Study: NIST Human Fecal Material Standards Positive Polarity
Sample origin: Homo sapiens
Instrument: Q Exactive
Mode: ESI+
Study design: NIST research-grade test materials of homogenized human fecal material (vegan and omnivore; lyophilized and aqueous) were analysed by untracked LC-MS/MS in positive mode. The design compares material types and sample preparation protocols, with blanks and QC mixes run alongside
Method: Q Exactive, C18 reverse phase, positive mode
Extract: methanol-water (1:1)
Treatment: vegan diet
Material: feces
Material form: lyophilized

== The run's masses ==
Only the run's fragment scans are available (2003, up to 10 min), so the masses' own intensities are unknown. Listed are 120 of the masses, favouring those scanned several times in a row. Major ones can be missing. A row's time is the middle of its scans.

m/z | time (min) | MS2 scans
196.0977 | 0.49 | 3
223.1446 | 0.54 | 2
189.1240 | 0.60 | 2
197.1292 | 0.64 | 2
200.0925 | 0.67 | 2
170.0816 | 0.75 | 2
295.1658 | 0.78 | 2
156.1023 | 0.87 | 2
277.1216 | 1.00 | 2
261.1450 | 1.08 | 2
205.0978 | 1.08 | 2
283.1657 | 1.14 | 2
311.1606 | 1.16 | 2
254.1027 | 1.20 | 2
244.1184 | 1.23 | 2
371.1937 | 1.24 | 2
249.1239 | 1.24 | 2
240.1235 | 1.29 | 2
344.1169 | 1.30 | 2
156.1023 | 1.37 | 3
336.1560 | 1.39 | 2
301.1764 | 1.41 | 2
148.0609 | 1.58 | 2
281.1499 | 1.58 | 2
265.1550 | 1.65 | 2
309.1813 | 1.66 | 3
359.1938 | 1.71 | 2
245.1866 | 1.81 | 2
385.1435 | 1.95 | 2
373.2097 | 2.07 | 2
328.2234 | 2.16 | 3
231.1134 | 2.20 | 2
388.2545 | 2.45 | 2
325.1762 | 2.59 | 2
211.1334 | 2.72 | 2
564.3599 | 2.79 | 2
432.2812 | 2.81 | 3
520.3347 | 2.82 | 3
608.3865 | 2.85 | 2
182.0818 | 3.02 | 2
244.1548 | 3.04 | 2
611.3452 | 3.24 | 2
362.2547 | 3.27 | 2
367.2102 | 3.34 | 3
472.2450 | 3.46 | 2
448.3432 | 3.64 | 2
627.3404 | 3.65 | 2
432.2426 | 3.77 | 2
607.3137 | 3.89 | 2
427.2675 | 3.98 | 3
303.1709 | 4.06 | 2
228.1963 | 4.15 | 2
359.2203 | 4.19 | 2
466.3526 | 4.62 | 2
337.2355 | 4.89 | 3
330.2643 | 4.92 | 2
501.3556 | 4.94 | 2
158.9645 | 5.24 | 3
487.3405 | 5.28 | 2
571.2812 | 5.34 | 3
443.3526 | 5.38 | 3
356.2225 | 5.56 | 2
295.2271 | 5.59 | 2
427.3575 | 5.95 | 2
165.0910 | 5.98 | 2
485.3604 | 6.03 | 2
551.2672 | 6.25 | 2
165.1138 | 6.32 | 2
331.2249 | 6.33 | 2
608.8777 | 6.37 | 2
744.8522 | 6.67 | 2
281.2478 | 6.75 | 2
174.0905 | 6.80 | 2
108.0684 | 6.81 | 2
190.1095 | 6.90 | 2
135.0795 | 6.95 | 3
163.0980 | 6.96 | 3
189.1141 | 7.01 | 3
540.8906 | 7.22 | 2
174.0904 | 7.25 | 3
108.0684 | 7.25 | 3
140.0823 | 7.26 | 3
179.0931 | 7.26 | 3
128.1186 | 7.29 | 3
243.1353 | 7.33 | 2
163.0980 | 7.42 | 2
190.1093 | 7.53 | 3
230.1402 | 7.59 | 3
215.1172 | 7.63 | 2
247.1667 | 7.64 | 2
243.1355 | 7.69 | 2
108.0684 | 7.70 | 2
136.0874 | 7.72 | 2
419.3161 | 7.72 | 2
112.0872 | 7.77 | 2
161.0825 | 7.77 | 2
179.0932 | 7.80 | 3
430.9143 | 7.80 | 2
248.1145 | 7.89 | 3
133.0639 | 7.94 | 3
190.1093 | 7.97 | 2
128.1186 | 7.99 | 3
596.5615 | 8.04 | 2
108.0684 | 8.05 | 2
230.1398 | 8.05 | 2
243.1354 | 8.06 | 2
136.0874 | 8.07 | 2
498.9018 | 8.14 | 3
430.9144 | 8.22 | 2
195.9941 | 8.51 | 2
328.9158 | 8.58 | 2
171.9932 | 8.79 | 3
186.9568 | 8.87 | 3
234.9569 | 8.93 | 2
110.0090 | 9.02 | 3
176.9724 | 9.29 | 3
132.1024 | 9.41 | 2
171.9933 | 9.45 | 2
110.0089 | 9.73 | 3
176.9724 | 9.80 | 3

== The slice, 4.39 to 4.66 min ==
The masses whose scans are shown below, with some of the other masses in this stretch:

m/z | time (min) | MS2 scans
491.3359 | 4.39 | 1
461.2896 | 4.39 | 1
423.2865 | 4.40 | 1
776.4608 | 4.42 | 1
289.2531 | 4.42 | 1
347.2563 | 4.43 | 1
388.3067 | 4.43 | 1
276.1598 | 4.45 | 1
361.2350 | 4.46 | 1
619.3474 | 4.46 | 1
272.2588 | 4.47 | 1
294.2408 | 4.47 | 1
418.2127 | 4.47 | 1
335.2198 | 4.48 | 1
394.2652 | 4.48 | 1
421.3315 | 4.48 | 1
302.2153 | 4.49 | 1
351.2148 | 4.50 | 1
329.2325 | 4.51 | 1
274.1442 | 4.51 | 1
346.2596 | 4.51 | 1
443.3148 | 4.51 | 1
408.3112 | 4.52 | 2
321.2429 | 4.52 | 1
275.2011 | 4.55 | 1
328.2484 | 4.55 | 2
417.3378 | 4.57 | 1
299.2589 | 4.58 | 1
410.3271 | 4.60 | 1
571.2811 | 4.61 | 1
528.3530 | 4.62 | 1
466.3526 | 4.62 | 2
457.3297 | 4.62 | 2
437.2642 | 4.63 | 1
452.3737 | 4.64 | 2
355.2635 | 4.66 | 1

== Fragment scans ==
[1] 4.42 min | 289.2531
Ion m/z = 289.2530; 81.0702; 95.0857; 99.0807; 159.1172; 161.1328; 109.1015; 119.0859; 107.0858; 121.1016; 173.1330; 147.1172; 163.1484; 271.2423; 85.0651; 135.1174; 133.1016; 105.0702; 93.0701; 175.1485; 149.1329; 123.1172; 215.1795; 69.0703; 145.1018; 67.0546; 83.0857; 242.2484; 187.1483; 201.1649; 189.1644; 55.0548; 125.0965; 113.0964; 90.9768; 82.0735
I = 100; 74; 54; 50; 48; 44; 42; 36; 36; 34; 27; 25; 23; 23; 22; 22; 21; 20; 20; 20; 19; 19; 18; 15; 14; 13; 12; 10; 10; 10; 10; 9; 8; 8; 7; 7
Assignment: Ion formula C20H33O+; adduct and structure open.

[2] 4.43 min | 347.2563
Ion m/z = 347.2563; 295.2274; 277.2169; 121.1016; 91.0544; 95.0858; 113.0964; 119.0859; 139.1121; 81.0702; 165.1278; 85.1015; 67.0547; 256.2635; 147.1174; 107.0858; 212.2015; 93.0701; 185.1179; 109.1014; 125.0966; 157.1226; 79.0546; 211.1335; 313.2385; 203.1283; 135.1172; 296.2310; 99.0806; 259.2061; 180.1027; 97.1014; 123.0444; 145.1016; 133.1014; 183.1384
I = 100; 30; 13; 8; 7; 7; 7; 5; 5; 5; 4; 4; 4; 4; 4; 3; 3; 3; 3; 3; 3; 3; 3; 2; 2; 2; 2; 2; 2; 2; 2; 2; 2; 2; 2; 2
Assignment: Tentative composition C20H36NaO3+.

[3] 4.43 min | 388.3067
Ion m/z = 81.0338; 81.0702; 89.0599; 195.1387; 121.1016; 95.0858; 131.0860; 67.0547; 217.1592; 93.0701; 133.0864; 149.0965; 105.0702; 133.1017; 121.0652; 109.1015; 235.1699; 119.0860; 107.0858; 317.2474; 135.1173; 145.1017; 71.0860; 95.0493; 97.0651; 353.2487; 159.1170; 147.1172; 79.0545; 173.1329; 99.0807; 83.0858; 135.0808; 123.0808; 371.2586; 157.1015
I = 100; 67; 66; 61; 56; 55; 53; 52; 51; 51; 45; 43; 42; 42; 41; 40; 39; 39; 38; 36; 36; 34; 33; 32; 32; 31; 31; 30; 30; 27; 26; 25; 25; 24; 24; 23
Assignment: Likely formula C21H38O5 ([M+NH4]+, ion C21H42NO5+). Likely class: Fatty Acyls.

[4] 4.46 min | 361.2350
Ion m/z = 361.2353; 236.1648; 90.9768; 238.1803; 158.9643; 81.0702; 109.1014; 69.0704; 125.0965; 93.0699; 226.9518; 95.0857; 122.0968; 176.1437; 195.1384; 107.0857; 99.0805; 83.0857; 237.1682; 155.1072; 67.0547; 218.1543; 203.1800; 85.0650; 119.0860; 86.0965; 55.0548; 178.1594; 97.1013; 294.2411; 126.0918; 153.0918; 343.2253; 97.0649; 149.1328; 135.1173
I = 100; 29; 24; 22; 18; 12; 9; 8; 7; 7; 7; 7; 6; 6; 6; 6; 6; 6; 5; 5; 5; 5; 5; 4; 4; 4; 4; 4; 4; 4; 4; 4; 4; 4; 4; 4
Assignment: Precursor loses H2O to 343.2253. Small ions: 125.0965 C8H13O+, 109.1014 C8H13+, 93.0699 C7H9+, 81.0702 C6H9+, 69.0704 C5H9+.

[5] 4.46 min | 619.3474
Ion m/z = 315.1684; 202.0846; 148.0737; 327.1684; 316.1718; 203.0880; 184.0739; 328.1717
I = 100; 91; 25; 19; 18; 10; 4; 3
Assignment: [M+Na]+ of C33H48N4O6, probably Stercobilinogen, CCC1C(=O)NC(Cc2[nH]c(Cc3[nH]c(CC4NC(=O)C(C)C4CC)c(C)c3CCC(=O)O)c(CCC(=O)O)c2C)C1C.
Structure candidates for C33H48N4O6 [M+Na]+, most likely first:
- Stercobilinogen, CCC1C(=O)NC(Cc2[nH]c(Cc3[nH]c(CC4NC(=O)C(C)C4CC)c(C)c3CCC(=O)O)c(CCC(=O)O)c2C)C1C: 0.77
- other: 0.23

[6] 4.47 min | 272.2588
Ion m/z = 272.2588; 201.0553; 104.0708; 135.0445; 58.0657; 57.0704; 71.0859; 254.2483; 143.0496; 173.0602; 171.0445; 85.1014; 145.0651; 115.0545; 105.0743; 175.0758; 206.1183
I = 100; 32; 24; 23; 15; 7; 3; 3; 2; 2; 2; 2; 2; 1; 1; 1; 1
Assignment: Likely formula C16H33NO2 ([M+H]+, ion C16H34NO2+).

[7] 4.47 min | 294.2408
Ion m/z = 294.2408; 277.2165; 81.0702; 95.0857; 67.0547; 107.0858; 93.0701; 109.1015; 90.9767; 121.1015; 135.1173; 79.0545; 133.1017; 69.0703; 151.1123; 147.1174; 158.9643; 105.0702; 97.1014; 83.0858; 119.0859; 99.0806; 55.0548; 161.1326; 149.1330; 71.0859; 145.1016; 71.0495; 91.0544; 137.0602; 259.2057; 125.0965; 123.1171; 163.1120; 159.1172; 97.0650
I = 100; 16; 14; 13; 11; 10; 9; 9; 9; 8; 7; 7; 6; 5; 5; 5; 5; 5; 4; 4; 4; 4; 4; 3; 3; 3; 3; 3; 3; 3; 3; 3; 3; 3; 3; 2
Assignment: Appears at about the same time as scan 6, and the two masses fit one molecule, C16H33NO2, as [M+H]+ there and [M+Na]+ here. That would make the ion C16H33NNaO2+.

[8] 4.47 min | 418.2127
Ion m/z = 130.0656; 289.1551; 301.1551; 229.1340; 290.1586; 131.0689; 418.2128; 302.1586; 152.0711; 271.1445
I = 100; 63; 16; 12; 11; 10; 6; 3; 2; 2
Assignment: Likely formula C25H27N3O3 ([M+H]+, ion C25H28N3O3+).

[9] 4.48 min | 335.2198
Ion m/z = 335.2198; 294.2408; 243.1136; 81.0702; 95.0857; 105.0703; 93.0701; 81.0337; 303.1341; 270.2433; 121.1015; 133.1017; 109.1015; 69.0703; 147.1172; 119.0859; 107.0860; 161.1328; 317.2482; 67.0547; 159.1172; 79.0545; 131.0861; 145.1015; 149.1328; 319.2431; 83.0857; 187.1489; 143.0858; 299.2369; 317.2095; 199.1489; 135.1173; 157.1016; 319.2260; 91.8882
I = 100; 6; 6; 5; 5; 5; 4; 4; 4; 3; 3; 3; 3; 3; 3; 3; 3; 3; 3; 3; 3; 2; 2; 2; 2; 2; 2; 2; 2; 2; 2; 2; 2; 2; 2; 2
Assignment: Precursor loses H2O to 317.2095. Likely formula C18H32O4 ([M+Na]+, ion C18H32NaO4+). A better scan would help confirm this.

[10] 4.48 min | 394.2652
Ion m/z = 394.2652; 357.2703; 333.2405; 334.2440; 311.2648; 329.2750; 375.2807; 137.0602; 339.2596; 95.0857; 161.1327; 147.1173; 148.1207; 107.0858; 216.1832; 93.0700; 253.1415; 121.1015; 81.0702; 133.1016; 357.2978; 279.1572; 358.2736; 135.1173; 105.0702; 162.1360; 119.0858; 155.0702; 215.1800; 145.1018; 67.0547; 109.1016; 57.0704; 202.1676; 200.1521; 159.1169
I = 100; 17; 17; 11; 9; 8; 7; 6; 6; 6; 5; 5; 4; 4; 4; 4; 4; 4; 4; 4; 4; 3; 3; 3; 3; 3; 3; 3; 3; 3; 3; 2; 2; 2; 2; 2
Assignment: Precursor loses C2H4O2 to 334.2440. Tentative composition C21H38NaO5+. The selected precursor is its M+1 isotope peak.

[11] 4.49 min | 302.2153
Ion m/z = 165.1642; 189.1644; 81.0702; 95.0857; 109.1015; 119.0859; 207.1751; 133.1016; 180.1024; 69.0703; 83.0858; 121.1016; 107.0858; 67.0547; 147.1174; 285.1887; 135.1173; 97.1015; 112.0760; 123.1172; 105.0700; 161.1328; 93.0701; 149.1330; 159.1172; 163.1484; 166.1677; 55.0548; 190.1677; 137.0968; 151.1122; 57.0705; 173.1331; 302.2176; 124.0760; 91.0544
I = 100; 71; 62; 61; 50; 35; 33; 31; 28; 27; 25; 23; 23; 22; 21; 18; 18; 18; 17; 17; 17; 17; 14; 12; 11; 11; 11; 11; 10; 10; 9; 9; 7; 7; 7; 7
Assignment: Precursor loses NH3 to 285.1887. Ion formula C16H32NO2S+; adduct and structure open. A better scan would help confirm this.

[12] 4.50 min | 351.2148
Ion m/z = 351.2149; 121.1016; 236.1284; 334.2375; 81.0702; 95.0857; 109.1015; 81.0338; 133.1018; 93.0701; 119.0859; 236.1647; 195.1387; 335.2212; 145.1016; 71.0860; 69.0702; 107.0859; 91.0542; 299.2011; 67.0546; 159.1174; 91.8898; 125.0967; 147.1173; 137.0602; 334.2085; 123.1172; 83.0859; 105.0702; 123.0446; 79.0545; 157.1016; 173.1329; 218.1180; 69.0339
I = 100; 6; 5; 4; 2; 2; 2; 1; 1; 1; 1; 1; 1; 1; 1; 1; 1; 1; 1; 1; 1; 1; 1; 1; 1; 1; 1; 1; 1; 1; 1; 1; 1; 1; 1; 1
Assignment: Likely formula C18H32O5 ([M+Na]+, ion C18H32NaO5+).

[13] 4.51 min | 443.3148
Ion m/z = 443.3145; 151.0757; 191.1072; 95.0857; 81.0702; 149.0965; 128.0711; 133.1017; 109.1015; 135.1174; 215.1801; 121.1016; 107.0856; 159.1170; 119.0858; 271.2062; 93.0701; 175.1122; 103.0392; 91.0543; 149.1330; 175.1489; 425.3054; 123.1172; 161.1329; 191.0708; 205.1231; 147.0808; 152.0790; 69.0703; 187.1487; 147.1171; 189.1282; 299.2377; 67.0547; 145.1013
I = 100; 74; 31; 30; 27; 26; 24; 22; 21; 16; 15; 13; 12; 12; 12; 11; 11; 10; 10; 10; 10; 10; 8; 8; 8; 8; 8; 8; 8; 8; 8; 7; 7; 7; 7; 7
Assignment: Precursor loses H2O to 425.3054. Likely formula C28H42O4 ([M+H]+, ion C28H43O4+).

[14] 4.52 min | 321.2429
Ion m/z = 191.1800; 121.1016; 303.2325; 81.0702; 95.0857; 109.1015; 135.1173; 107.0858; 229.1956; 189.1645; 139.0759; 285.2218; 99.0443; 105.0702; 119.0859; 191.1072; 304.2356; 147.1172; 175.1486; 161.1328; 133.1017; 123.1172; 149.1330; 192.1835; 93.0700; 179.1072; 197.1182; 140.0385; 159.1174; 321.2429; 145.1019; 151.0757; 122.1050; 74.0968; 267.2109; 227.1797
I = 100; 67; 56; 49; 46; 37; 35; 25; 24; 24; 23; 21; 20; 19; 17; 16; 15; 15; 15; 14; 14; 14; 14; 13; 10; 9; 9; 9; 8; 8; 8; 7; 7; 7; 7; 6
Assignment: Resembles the [M+H]+ spectrum of Sclareolide (CC1(C)CCCC2(C)C1CCC1(C)OC(=O)CC12, m/z 251.2006); the precursor differs by +C4H6O. Formula C20H32O3, [M+H]+. The formula is firmer than the structure.

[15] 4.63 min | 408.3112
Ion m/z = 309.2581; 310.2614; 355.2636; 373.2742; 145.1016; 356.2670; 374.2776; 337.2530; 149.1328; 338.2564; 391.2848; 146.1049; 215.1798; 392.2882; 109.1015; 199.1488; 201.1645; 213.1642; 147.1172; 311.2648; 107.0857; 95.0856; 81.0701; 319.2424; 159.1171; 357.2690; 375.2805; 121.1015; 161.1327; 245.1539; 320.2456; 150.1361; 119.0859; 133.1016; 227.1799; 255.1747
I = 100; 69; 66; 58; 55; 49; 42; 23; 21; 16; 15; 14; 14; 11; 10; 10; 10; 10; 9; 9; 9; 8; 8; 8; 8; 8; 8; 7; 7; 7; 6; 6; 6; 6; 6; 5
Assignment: Precursor loses NH3 to 391.2848, H2O + NH3 to 373.2742. [M+NH4]+ of C24H38O4; best candidate, uncertain: 12-Ketolithocholic acid, CC(CCC(=O)O)C1CCC2C3CCC4CC(O)CCC4(C)C3CC(=O)C12C.
Structure candidates for C24H38O4 [M+NH4]+, most likely first:
- 12-Ketolithocholic acid, CC(CCC(=O)O)C1CCC2C3CCC4CC(O)CCC4(C)C3CC(=O)C12C: 0.58
- 7beta-Hydroxy-12-oxo-5beta-cholan-24-oic Acid, CC(CCC(=O)O)C1CCC2C3C(O)CC4CCCCC4(C)C3CC(=O)C12C: 0.07
- 3a,7k-chenodeoxy-cholic-acid, CC(CCC(=O)O)C1CCC2C3C(=O)CC4CC(O)CCC4(C)C3CCC12C: 0.06
- other: 0.29

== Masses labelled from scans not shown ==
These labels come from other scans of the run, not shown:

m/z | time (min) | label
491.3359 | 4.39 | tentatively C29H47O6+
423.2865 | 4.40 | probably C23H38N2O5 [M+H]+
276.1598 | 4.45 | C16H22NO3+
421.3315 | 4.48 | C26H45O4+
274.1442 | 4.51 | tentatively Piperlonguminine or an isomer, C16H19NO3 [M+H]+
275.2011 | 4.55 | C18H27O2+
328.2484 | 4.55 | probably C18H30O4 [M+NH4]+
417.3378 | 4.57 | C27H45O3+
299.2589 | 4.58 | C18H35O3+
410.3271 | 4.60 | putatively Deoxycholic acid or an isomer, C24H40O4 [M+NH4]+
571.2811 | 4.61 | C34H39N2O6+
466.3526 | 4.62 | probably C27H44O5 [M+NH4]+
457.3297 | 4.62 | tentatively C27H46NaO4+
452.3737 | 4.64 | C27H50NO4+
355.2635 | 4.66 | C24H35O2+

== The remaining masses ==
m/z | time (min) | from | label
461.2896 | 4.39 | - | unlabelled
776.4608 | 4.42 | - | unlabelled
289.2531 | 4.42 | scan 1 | C20H33O+
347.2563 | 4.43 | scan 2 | tentatively C20H36NaO3+
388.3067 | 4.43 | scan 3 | probably C21H38O5 [M+NH4]+
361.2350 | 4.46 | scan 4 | unlabelled
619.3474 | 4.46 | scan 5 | likely Stercobilinogen, C33H48N4O6 [M+Na]+
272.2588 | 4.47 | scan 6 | probably C16H33NO2 [M+H]+
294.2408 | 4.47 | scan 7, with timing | probably [M+Na]+ of the molecule that gives 272.2588 (C16H33NO2)
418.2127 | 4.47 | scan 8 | probably C25H27N3O3 [M+H]+
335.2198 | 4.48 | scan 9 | probably C18H32O4 [M+Na]+
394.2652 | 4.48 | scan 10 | perhaps an isotope peak of C21H38NaO5+
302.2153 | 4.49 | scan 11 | probably C16H32NO2S+
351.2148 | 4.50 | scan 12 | probably C18H32O5 [M+Na]+
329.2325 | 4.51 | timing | probably [M+H]+ of the molecule that gives 351.2148 (C18H32O5)
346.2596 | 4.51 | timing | probably [M+NH4]+ of the molecule that gives 351.2148 (C18H32O5)
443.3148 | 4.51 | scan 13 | probably C28H42O4 [M+H]+
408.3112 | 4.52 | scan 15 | tentatively 12-Ketolithocholic acid, C24H38O4 [M+NH4]+
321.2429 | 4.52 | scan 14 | probably C20H32O3 [M+H]+
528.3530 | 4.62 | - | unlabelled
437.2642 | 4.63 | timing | probably [M+2Na-H]+ of the molecule that gives 410.3271 (putatively Deoxycholic acid or an isomer)

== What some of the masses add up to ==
- At 4.47 min, 2 masses probably come from one molecule, C16H33NO2: 272.2588 [M+H]+ and 294.2408 [M+Na]+.
- At 4.50 min, 3 masses probably come from one molecule, C18H32O5: 351.2148 [M+Na]+, 329.2325 [M+H]+ and 346.2596 [M+NH4]+.
- At 4.60 min, 2 masses probably come from one molecule, putatively Deoxycholic acid or an isomer (C24H40O4): 410.3271 [M+NH4]+ and 437.2642 [M+2Na-H]+.